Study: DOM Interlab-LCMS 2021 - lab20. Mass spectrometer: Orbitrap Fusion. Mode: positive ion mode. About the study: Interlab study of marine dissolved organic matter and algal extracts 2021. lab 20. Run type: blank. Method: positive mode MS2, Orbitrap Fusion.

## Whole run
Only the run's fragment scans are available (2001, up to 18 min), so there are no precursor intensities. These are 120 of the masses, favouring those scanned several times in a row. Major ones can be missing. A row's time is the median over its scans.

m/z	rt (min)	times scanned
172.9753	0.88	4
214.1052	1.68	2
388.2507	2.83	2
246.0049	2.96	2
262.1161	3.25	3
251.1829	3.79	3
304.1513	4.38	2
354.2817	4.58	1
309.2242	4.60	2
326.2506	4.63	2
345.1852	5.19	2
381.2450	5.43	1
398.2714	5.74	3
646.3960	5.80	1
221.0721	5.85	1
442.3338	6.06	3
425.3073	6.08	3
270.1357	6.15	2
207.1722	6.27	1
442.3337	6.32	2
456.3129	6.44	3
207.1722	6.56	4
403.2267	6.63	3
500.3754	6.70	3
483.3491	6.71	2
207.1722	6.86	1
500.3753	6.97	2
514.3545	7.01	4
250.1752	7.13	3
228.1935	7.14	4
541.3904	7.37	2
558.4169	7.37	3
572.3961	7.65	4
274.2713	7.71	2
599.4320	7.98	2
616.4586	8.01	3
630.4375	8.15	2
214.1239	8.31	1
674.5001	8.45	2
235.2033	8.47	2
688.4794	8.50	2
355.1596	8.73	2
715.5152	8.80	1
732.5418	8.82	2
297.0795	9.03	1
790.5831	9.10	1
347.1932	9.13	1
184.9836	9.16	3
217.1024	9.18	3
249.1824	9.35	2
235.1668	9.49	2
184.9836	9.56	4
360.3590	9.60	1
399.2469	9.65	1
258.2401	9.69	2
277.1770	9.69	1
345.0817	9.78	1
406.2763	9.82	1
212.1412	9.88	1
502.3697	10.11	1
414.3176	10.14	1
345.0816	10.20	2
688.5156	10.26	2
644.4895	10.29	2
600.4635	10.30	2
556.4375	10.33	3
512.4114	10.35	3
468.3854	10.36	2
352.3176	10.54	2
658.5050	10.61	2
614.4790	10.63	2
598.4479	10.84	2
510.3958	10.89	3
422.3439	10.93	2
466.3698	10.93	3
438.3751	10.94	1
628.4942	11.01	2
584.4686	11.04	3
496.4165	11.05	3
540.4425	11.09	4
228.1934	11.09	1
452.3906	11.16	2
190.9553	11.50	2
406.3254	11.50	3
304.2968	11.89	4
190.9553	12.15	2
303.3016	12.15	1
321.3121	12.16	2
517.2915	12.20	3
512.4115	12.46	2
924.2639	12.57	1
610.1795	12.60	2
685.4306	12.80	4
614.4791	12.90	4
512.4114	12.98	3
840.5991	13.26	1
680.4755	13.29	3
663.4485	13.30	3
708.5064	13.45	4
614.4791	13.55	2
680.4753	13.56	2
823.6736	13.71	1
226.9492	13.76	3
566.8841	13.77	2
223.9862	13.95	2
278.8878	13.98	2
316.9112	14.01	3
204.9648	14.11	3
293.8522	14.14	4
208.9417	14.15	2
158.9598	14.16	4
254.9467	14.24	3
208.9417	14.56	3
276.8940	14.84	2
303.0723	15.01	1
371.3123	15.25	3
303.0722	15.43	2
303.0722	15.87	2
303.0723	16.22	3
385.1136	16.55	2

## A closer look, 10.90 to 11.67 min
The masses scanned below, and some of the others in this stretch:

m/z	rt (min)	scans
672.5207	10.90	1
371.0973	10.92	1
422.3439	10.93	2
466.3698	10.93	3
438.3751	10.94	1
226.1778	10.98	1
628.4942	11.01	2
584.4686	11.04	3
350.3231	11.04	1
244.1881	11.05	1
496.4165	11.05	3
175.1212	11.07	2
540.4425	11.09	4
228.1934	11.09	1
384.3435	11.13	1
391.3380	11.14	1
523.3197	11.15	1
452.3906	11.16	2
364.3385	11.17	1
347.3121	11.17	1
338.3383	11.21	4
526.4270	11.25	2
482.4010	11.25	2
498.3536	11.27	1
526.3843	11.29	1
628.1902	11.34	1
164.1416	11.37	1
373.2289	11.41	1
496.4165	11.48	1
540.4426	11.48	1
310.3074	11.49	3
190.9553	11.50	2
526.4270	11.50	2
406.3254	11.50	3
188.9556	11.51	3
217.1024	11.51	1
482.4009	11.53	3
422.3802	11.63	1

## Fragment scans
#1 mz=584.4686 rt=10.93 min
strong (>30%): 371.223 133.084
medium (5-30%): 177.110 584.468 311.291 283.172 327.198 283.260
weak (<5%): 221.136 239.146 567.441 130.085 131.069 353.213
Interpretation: Best ion formula, uncertain: C30H66NO9+. Likely class: Organooxygen compounds.
Chance of each structure for C30H62O9 [M+NH4]+:
- CCCCCCCCCCCCCCOCCOCCOCCOCCOCCOCCOCCOCCO 0.47
- something else 0.53
Peak assignments:
- 133.084 C6H13O3+
- 177.110 C8H17O4+
- 221.136 C10H21O5+
- 283.172 C12H27O7+
- 283.260 C18H35O2+
- 311.291 C20H39O2+
- 327.198 C14H31O8+
- 371.223 C16H35O9+
- 584.468 C30H66NO9+ (precursor)

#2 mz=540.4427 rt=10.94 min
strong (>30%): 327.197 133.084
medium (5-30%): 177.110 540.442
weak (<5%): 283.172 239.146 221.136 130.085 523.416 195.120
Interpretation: Ion C28H62NO8+, likely [M+NH4]+ of C28H58O8; structure open.
Chance of each structure for C28H58O8 [M+NH4]+:
- CCCCCCCCCCCCCCOCCOCCOCCOCCOCCOCCOCCO 0.51
- CCCCCCCCCCCCC(C)OCCOCCOCCOCCOCCOCCOCCO (in silico) 0.03
- something else 0.46
Peak assignments:
- 239.146 C10H23O6+
- 283.172 C12H27O7+
- 327.197 C14H31O8+
- 540.442 C28H62NO8+ (precursor)

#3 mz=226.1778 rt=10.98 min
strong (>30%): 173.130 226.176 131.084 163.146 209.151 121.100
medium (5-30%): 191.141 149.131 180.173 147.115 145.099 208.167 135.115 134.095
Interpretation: Ion formula C13H24NO2+; adduct and structure open.
Peak assignments:
- 121.100 C9H13+ (C4H11NO2 lost)
- 131.084 C10H11+
- 135.115 C10H15+ (C3H9NO2 lost)
- 145.099 C11H13+
- 147.115 C11H15+
- 149.131 C11H17+ (C2H7NO2 lost)
- 163.146 C12H19+ (CH5NO2 lost)
- 173.130 C13H17+ (2 H2O + NH3 lost)
- 180.173 C12H22N+ (CH2O2 lost)
- 191.141 C13H19O+ (H2O + NH3 lost)
- 208.167 C13H22NO+ (H2O lost)
- 209.151 C13H21O2+ (NH3 lost)
- 226.176 C13H24NO2+ (precursor)

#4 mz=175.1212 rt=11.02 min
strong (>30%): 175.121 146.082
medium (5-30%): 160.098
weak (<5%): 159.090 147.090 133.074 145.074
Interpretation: Ion C11H15N2+, likely [M+H]+ of C11H14N2; structure open.
Chance of each structure:
- 6-methyl-2-propyl-1H-benzimidazole, CCCc1nc2ccc(C)cc2[nH]1 as [M+H]+ 0.19
- 1-ethyl-2,3-dimethylbenzimidazol-3-ium, CCn1c(C)[n+](C)c2ccccc21 as [M]+ 0.03
- something else 0.78
Peak assignments:
- 146.082 C9H10N2+•
- 147.090 C9H11N2+ (C2H4 lost)
- 159.090 C10H11N2+ (CH4 lost)
- 160.098 C10H12N2+•
- 175.121 C11H15N2+ (precursor)

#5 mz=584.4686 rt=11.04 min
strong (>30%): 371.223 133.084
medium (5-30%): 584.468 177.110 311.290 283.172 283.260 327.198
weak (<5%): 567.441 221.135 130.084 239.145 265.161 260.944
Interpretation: Best ion formula, uncertain: C30H66NO9+.
Chance of each structure for C30H62O9 [M+NH4]+:
- CCCCCCCCCCCCCCOCCOCCOCCOCCOCCOCCOCCOCCO 0.47
- something else 0.53
Peak assignments:
- 133.084 C6H13O3+
- 177.110 C8H17O4+
- 221.135 C10H21O5+
- 283.172 C12H27O7+
- 283.260 C18H35O2+
- 311.290 C20H39O2+
- 327.198 C14H31O8+
- 371.223 C16H35O9+
- 567.441 C30H63O9+ (NH3 lost)
- 584.468 C30H66NO9+ (precursor)

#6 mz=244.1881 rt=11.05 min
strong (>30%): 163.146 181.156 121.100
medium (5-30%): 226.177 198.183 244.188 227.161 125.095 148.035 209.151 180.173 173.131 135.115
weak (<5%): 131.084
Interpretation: Ion formula C13H26NO3+; adduct and structure open.
Peak assignments:
- 121.100 C9H13+
- 125.095 C8H13O+ (C5H13NO2 lost)
- 131.084 C10H11+
- 135.115 C10H15+
- 163.146 C12H19+
- 173.131 C13H17+
- 180.173 C12H22N+ (CH2O2 + H2O lost)
- 181.156 C12H21O+ (CH5NO2 lost)
- 198.183 C12H24NO+ (CH2O2 lost)
- 209.151 C13H21O2+ (H2O + NH3 lost)
- 226.177 C13H24NO2+ (H2O lost)
- 227.161 C13H23O3+ (NH3 lost)
- 244.188 C13H26NO3+ (precursor)

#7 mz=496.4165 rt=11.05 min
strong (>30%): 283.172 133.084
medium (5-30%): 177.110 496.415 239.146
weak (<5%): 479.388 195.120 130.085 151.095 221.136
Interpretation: Ion C26H58NO7+, likely [M+NH4]+ of C26H54O7; structure open. Likely class: Organooxygen compounds.
Chance of each structure for C26H54O7 [M+NH4]+:
- 3,6,9,12,15,18-Hexaoxadotriacontan-1-ol, CCCCCCCCCCCCCCOCCOCCOCCOCCOCCOCCO 0.43
- CCCCCCCCCCCCC(C)OCCOCCOCCOCCOCCOCCO (in silico) 0.07
- something else 0.50
Peak assignments:
- 195.120 C8H19O5+
- 239.146 C10H23O6+
- 283.172 C12H27O7+
- 479.388 C26H55O7+ (NH3 lost)
- 496.415 C26H58NO7+ (precursor)

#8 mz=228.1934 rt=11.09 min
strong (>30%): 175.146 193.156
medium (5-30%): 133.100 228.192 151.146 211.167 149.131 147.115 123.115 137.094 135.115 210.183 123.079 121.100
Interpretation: Ion C13H26NO2+, likely [M+NH4]+ of C13H22O2; structure open.
Peak assignments:
- 121.100 C9H13+
- 123.079 C8H11O+
- 123.115 C9H15+ (C4H11NO2 lost)
- 133.100 C10H13+
- 135.115 C10H15+
- 147.115 C11H15+
- 149.131 C11H17+
- 151.146 C11H19+ (C2H7NO2 lost)
- 175.146 C13H19+ (2 H2O + NH3 lost)
- 193.156 C13H21O+ (H2O + NH3 lost)
- 210.183 C13H24NO+ (H2O lost)
- 211.167 C13H23O2+ (NH3 lost)
- 228.192 C13H26NO2+ (precursor)

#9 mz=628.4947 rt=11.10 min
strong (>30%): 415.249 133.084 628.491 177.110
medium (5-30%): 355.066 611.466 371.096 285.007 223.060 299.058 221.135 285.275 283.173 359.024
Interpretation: Ion C32H70NO10+, likely [M+NH4]+ of C32H66O10; structure open.
Chance of each structure for C32H66O10 [M+NH4]+:
- CCCCCCCCCCCCCCOCCOCCOCCOCCOCCOCCOCCOCCOCCO 0.39
- CCCCCCCCCCCCC(C)OCCOCCOCCOCCOCCOCCOCCOCCOCCO (in silico) 0.04
- something else 0.57
Peak assignments:
- 133.084 C6H13O3+
- 177.110 C8H17O4+
- 221.135 C10H21O5+
- 283.173 C12H27O7+
- 285.275 C18H37O2+
- 415.249 C18H39O10+
- 611.466 C32H67O10+ (NH3 lost)
- 628.491 C32H70NO10+ (precursor)

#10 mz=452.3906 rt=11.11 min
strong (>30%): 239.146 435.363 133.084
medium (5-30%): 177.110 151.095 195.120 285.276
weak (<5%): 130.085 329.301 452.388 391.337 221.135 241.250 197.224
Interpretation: Ion C24H54NO6+, likely [M+NH4]+ of C24H50O6; structure open.
Chance of each structure for C24H50O6 [M+NH4]+:
- CCCCCCCCCCCCCCOCCOCCOCCOCCOCCO 0.43
- CCCCCCCCCCCCC(C)OCCOCCOCCOCCOCCO (in silico) 0.05
- something else 0.52
Peak assignments:
- 151.095 C6H15O4+
- 195.120 C8H19O5+
- 239.146 C10H23O6+
- 435.363 C24H51O6+ (NH3 lost)
- 452.388 C24H54NO6+ (precursor)

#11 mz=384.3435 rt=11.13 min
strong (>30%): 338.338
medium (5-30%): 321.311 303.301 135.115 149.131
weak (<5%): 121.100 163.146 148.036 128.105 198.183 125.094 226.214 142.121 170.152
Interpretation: Ion C23H46NO3+, likely [M+H]+ of C23H45NO3; structure open.
Chance of each structure for C23H45NO3 [M+H]+:
- 23-amino-23-oxotricosanoic acid, NC(=O)CCCCCCCCCCCCCCCCCCCCCC(=O)O 0.33
- N-Stearoyl valine, CCCCCCCCCCCCCCCCCC(=O)NC(C(=O)O)C(C)C 0.04
- something else 0.63
Peak assignments:
- 121.100 C9H13+
- 135.115 C10H15+
- 149.131 C11H17+
- 303.301 C22H39+
- 321.311 C22H41O+ (CH5NO2 lost)
- 338.338 C22H44NO+ (CH2O2 lost)

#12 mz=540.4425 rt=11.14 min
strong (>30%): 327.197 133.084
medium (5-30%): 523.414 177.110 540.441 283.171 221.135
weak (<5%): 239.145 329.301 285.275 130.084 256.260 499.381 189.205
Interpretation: Ion C28H62NO8+, likely [M+NH4]+ of C28H58O8; structure open.
Chance of each structure for C28H58O8 [M+NH4]+:
- CCCCCCCCCCCCCCOCCOCCOCCOCCOCCOCCOCCO 0.26
- CCCCCCCCCCCCC(C)OCCOCCOCCOCCOCCOCCOCCO (in silico) 0.06
- something else 0.68
Peak assignments:
- 283.171 C12H27O7+
- 327.197 C14H31O8+
- 523.414 C28H59O8+ (NH3 lost)
- 540.441 C28H62NO8+ (precursor)

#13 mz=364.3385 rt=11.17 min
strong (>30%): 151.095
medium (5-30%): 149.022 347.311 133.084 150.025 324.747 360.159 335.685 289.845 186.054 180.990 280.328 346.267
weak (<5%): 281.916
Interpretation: Ion C20H46NO4+, likely [M+NH4]+ of C20H42O4; structure open.
Chance of each structure for C20H42O4 [M+NH4]+:
- 2-[2-(2-tetradecoxyethoxy)ethoxy]ethanol, CCCCCCCCCCCCCCOCCOCCOCCO 0.45
- CCC(C)CCCCCCCCCCOCCOCCOCCO (in silico) 0.03
- something else 0.52
Peak assignments:
- 151.095 C6H15O4+
- 347.311 C20H43O4+ (NH3 lost)

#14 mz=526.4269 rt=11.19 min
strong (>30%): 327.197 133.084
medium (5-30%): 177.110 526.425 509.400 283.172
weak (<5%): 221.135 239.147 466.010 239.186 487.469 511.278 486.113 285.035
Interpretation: Ion C27H60NO8+, likely [M+NH4]+ of C27H56O8; structure open.
Peak assignments:
- 221.135 C10H21O5+
- 283.172 C12H27O7+
- 327.197 C14H31O8+ (C13H29N lost)
- 509.400 C27H57O8+ (NH3 lost)
- 526.425 C27H60NO8+ (precursor)

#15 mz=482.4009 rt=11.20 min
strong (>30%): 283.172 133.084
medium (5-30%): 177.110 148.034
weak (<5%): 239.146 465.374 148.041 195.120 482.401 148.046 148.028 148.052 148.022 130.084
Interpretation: Ion C25H56NO7+, likely [M+NH4]+ of C25H52O7; structure open.
Chance of each structure for C25H52O7 [M+NH4]+:
- CCCCCCCCCCCCCOCCOCCOCCOCCOCCOCCO 0.24
- CCCCCCCCCCCC(C)OCCOCCOCCOCCOCCOCCO (in silico) 0.08
- something else 0.68
Peak assignments:
- 239.146 C10H23O6+
- 283.172 C12H27O7+ (C13H29N lost)
- 465.374 C25H53O7+ (NH3 lost)
- 482.401 C25H56NO7+ (precursor)

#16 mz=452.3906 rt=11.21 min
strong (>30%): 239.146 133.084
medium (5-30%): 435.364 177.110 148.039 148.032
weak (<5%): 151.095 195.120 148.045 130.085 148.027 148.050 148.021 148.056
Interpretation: [M+NH4]+ of C24H50O6; a weak lead is CCCCCCCCCCCCCCOCCOCCOCCOCCOCCO or something close to it.
Chance of each structure for C24H50O6 [M+NH4]+:
- CCCCCCCCCCCCCCOCCOCCOCCOCCOCCO 0.43
- CCCCCCCCCCCCC(C)OCCOCCOCCOCCOCCO (in silico) 0.05
- something else 0.52
Peak assignments:
- 151.095 C6H15O4+
- 195.120 C8H19O5+
- 239.146 C10H23O6+
- 435.364 C24H51O6+ (NH3 lost)

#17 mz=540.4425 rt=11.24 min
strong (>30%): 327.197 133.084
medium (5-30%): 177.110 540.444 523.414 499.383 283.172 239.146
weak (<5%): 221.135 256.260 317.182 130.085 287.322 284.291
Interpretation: Ion C28H62NO8+, likely [M+NH4]+ of C28H58O8; structure open.
Chance of each structure for C28H58O8 [M+NH4]+:
- CCCCCCCCCCCCCCOCCOCCOCCOCCOCCOCCOCCO 0.26
- CCCCCCCCCCCCC(C)OCCOCCOCCOCCOCCOCCOCCO (in silico) 0.06
- something else 0.68
Peak assignments:
- 221.135 C10H21O5+
- 239.146 C10H23O6+
- 283.172 C12H27O7+
- 327.197 C14H31O8+
- 523.414 C28H59O8+ (NH3 lost)
- 540.444 C28H62NO8+ (precursor)

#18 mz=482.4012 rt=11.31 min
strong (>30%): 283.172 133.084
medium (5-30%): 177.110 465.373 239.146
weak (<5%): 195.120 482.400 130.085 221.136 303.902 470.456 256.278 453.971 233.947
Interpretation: Ion C25H56NO7+, likely [M+NH4]+ of C25H52O7; structure open.
Chance of each structure for C25H52O7 [M+NH4]+:
- CCCCCCCCCCCCCOCCOCCOCCOCCOCCOCCO 0.24
- CCCCCCCCCCCC(C)OCCOCCOCCOCCOCCOCCO (in silico) 0.08
- something else 0.68
Peak assignments:
- 239.146 C10H23O6+
- 283.172 C12H27O7+ (C13H29N lost)
- 465.373 C25H53O7+ (NH3 lost)
- 482.400 C25H56NO7+ (precursor)

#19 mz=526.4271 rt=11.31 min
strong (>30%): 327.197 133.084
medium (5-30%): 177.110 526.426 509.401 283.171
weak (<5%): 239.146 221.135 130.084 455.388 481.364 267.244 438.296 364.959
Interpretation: Ion C27H60NO8+, likely [M+NH4]+ of C27H56O8; structure open. Likely class: Organooxygen compounds.
Peak assignments:
- 283.171 C12H27O7+
- 327.197 C14H31O8+ (C13H29N lost)
- 526.426 C27H60NO8+ (precursor)

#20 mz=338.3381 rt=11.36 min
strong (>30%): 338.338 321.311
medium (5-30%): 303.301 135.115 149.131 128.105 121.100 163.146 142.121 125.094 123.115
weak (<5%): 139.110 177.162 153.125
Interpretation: Tentatively the lipid FA 22:1 amide (C22H43NO, [M+H]+).
Peak assignments:
- 121.100 C9H13+
- 123.115 C9H15+
- 125.094 C8H13O+
- 128.105 C7H14NO+
- 135.115 C10H15+
- 139.110 C9H15O+ (C13H29N lost)
- 142.121 C8H16NO+ (C14H28 lost)
- 149.131 C11H17+
- 153.125 C10H17O+ (C12H27N lost)
- 163.146 C12H19+
- 177.162 C13H21+
- 303.301 C22H39+ (H2O + NH3 lost)
- 321.311 C22H41O+ (NH3 lost)
- 338.338 C22H44NO+ (precursor)

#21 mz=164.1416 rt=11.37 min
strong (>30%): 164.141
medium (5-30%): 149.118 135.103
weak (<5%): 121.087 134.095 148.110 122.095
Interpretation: Ion C11H18N+, likely [M+H]+ of C11H17N; structure open. Likely class: Pyridines and derivatives.
Peak assignments:
- 121.087 C8H11N+•
- 122.095 C8H12N+ (C3H6 lost)
- 134.095 C9H12N+ (C2H6 lost)
- 135.103 C9H13N+•
- 148.110 C10H14N+ (CH4 lost)
- 149.118 C10H15N+•
- 164.141 C11H18N+ (precursor)

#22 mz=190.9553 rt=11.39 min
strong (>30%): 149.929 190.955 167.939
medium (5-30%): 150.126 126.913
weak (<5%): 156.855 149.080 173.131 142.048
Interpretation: Likely inorganic or metal-containing ion.

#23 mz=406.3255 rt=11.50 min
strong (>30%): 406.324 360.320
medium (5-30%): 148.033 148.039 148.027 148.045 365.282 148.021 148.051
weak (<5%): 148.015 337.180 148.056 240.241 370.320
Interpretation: Best ion formula, uncertain: C23H45NNaO3+. A better scan would help confirm this.
Chance of each structure for C23H45NO3 [M+Na]+:
- Serinolamide A, CCCCCCCCCCCCCC=CCCC(=O)N(C)C(CO)COC 0.12
- something else 0.88
Peak assignments:
- 360.320 C22H43NNaO+ (CH2O2 lost)
- 406.324 C23H45NNaO3+ (precursor)

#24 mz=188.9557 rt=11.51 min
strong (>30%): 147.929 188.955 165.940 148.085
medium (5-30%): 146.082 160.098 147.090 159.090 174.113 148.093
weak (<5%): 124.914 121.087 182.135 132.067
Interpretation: No confident formula. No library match.

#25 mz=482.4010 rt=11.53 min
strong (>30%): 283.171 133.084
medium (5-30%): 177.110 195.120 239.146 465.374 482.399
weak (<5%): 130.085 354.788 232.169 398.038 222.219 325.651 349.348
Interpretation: Ion C25H56NO7+, likely [M+NH4]+ of C25H52O7; structure open. Likely class: Organooxygen compounds.
Chance of each structure for C25H52O7 [M+NH4]+:
- CCCCCCCCCCCCCOCCOCCOCCOCCOCCOCCO 0.24
- CCCCCCCCCCCC(C)OCCOCCOCCOCCOCCOCCO (in silico) 0.08
- something else 0.68
Peak assignments:
- 195.120 C8H19O5+
- 239.146 C10H23O6+
- 283.171 C12H27O7+ (C13H29N lost)
- 465.374 C25H53O7+ (NH3 lost)
- 482.399 C25H56NO7+ (precursor)

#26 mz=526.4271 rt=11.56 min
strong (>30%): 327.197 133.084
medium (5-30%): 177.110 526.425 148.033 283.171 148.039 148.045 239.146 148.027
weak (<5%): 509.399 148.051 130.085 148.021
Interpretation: Ion C27H60NO8+, likely [M+NH4]+ of C27H56O8; structure open. Likely class: Organooxygen compounds. A better scan would help confirm this.
Peak assignments:
- 239.146 C10H23O6+
- 283.171 C12H27O7+
- 327.197 C14H31O8+ (C13H29N lost)
- 509.399 C27H57O8+ (NH3 lost)
- 526.425 C27H60NO8+ (precursor)

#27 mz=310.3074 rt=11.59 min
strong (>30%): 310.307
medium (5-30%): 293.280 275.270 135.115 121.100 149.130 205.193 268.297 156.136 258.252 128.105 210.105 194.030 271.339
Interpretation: Tentatively the lipid FA 20:1 amide (C20H39NO, [M+H]+).
Peak assignments:
- 121.100 C9H13+
- 128.105 C7H14NO+ (C13H26 lost)
- 135.115 C10H15+
- 149.130 C11H17+
- 156.136 C9H18NO+ (C11H22 lost)
- 268.297 C18H38N+ (C2H2O lost)
- 275.270 C20H35+ (H2O + NH3 lost)
- 293.280 C20H37O+ (NH3 lost)
- 310.307 C20H40NO+ (precursor)

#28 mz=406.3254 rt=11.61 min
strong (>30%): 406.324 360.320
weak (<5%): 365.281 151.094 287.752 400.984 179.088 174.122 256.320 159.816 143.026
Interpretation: Ion C23H45NNaO3+, likely [M+Na]+ of C23H45NO3; structure open.
Chance of each structure for C23H45NO3 [M+Na]+:
- Serinolamide A, CCCCCCCCCCCCCC=CCCC(=O)N(C)C(CO)COC 0.19
- 11-(dodecanoylamino)undecanoic acid, CCCCCCCCCCCC(=O)NCCCCCCCCCCC(=O)O 0.03
- something else 0.78
Peak assignments:
- 174.122 C10H17NNa+
- 360.320 C22H43NNaO+ (CH2O2 lost)
- 406.324 C23H45NNaO3+ (precursor)

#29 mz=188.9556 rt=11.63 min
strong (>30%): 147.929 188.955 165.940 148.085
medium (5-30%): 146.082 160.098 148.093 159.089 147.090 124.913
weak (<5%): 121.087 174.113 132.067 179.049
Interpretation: No confident formula. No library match.

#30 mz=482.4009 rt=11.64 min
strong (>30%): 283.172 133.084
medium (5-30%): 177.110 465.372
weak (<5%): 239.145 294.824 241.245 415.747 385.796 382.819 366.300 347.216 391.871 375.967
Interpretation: Ion C25H56NO7+, likely [M+NH4]+ of C25H52O7; structure open.
Chance of each structure for C25H52O7 [M+NH4]+:
- CCCCCCCCCCCCCOCCOCCOCCOCCOCCOCCO 0.24
- CCCCCCCCCCCC(C)OCCOCCOCCOCCOCCOCCO (in silico) 0.08
- something else 0.68
Peak assignments:
- 239.145 C10H23O6+
- 283.172 C12H27O7+ (C13H29N lost)
- 465.372 C25H53O7+ (NH3 lost)

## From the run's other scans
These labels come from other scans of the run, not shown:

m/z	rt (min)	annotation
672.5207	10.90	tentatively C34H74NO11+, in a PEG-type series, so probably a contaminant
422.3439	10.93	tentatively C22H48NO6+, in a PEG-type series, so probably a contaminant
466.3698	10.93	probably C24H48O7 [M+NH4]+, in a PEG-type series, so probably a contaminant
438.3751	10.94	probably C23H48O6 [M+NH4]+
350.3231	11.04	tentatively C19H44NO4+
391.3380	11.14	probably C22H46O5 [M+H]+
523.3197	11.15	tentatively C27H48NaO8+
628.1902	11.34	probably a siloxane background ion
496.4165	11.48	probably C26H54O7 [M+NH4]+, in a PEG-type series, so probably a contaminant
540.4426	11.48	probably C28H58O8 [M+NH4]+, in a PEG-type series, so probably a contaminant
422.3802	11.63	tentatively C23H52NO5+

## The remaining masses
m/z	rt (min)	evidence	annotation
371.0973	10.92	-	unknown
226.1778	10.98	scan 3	C13H24NO2+
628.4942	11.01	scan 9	probably C32H66O10 [M+NH4]+, in a PEG-type series, so probably a contaminant
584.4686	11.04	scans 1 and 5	tentatively C30H66NO9+, in a PEG-type series, so probably a contaminant
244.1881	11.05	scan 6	C13H26NO3+
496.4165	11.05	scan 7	probably C26H54O7 [M+NH4]+, in a PEG-type series, so probably a contaminant
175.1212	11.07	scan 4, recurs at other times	probably C11H14N2 [M+H]+ (perhaps background, or a peak's tail)
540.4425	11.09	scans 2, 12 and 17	probably C28H58O8 [M+NH4]+, in a PEG-type series, so probably a contaminant
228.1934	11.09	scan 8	probably C13H22O2 [M+NH4]+
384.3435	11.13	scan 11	probably C23H45NO3 [M+H]+
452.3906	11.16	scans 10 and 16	tentatively CCCCCCCCCCCCCCOCCOCCOCCOCCOCCO or an isomer, C24H50O6 [M+NH4]+, usually a lab contaminant
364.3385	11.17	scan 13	probably C20H42O4 [M+NH4]+
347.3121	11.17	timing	probably [M+H]+ of the molecule that gives 364.3385 (C20H42O4)
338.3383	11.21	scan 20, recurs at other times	tentatively FA 22:1 amide, C22H43NO [M+H]+, usually a lab contaminant (perhaps background, or a peak's tail)
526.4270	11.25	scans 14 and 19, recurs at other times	probably C27H56O8 [M+NH4]+ (perhaps background, or a peak's tail)
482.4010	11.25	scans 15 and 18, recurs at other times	probably C25H52O7 [M+NH4]+ (perhaps background, or a peak's tail)
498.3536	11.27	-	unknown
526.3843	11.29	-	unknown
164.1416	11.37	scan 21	probably C11H17N [M+H]+
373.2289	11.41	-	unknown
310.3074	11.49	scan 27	tentatively FA 20:1 amide, C20H39NO [M+H]+
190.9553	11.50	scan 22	probably an inorganic or metal-containing ion
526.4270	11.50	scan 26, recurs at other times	probably C27H56O8 [M+NH4]+ (perhaps background, or a peak's tail)
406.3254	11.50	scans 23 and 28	probably C23H45NO3 [M+Na]+
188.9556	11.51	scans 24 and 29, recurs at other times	unknown (perhaps background, or a peak's tail)
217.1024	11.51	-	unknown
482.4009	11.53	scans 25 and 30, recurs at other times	probably C25H52O7 [M+NH4]+ (perhaps background, or a peak's tail)

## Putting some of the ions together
- At 11.17 min, 2 masses probably come from one molecule, C20H42O4: 364.3385 [M+NH4]+ and 347.3121 [M+H]+.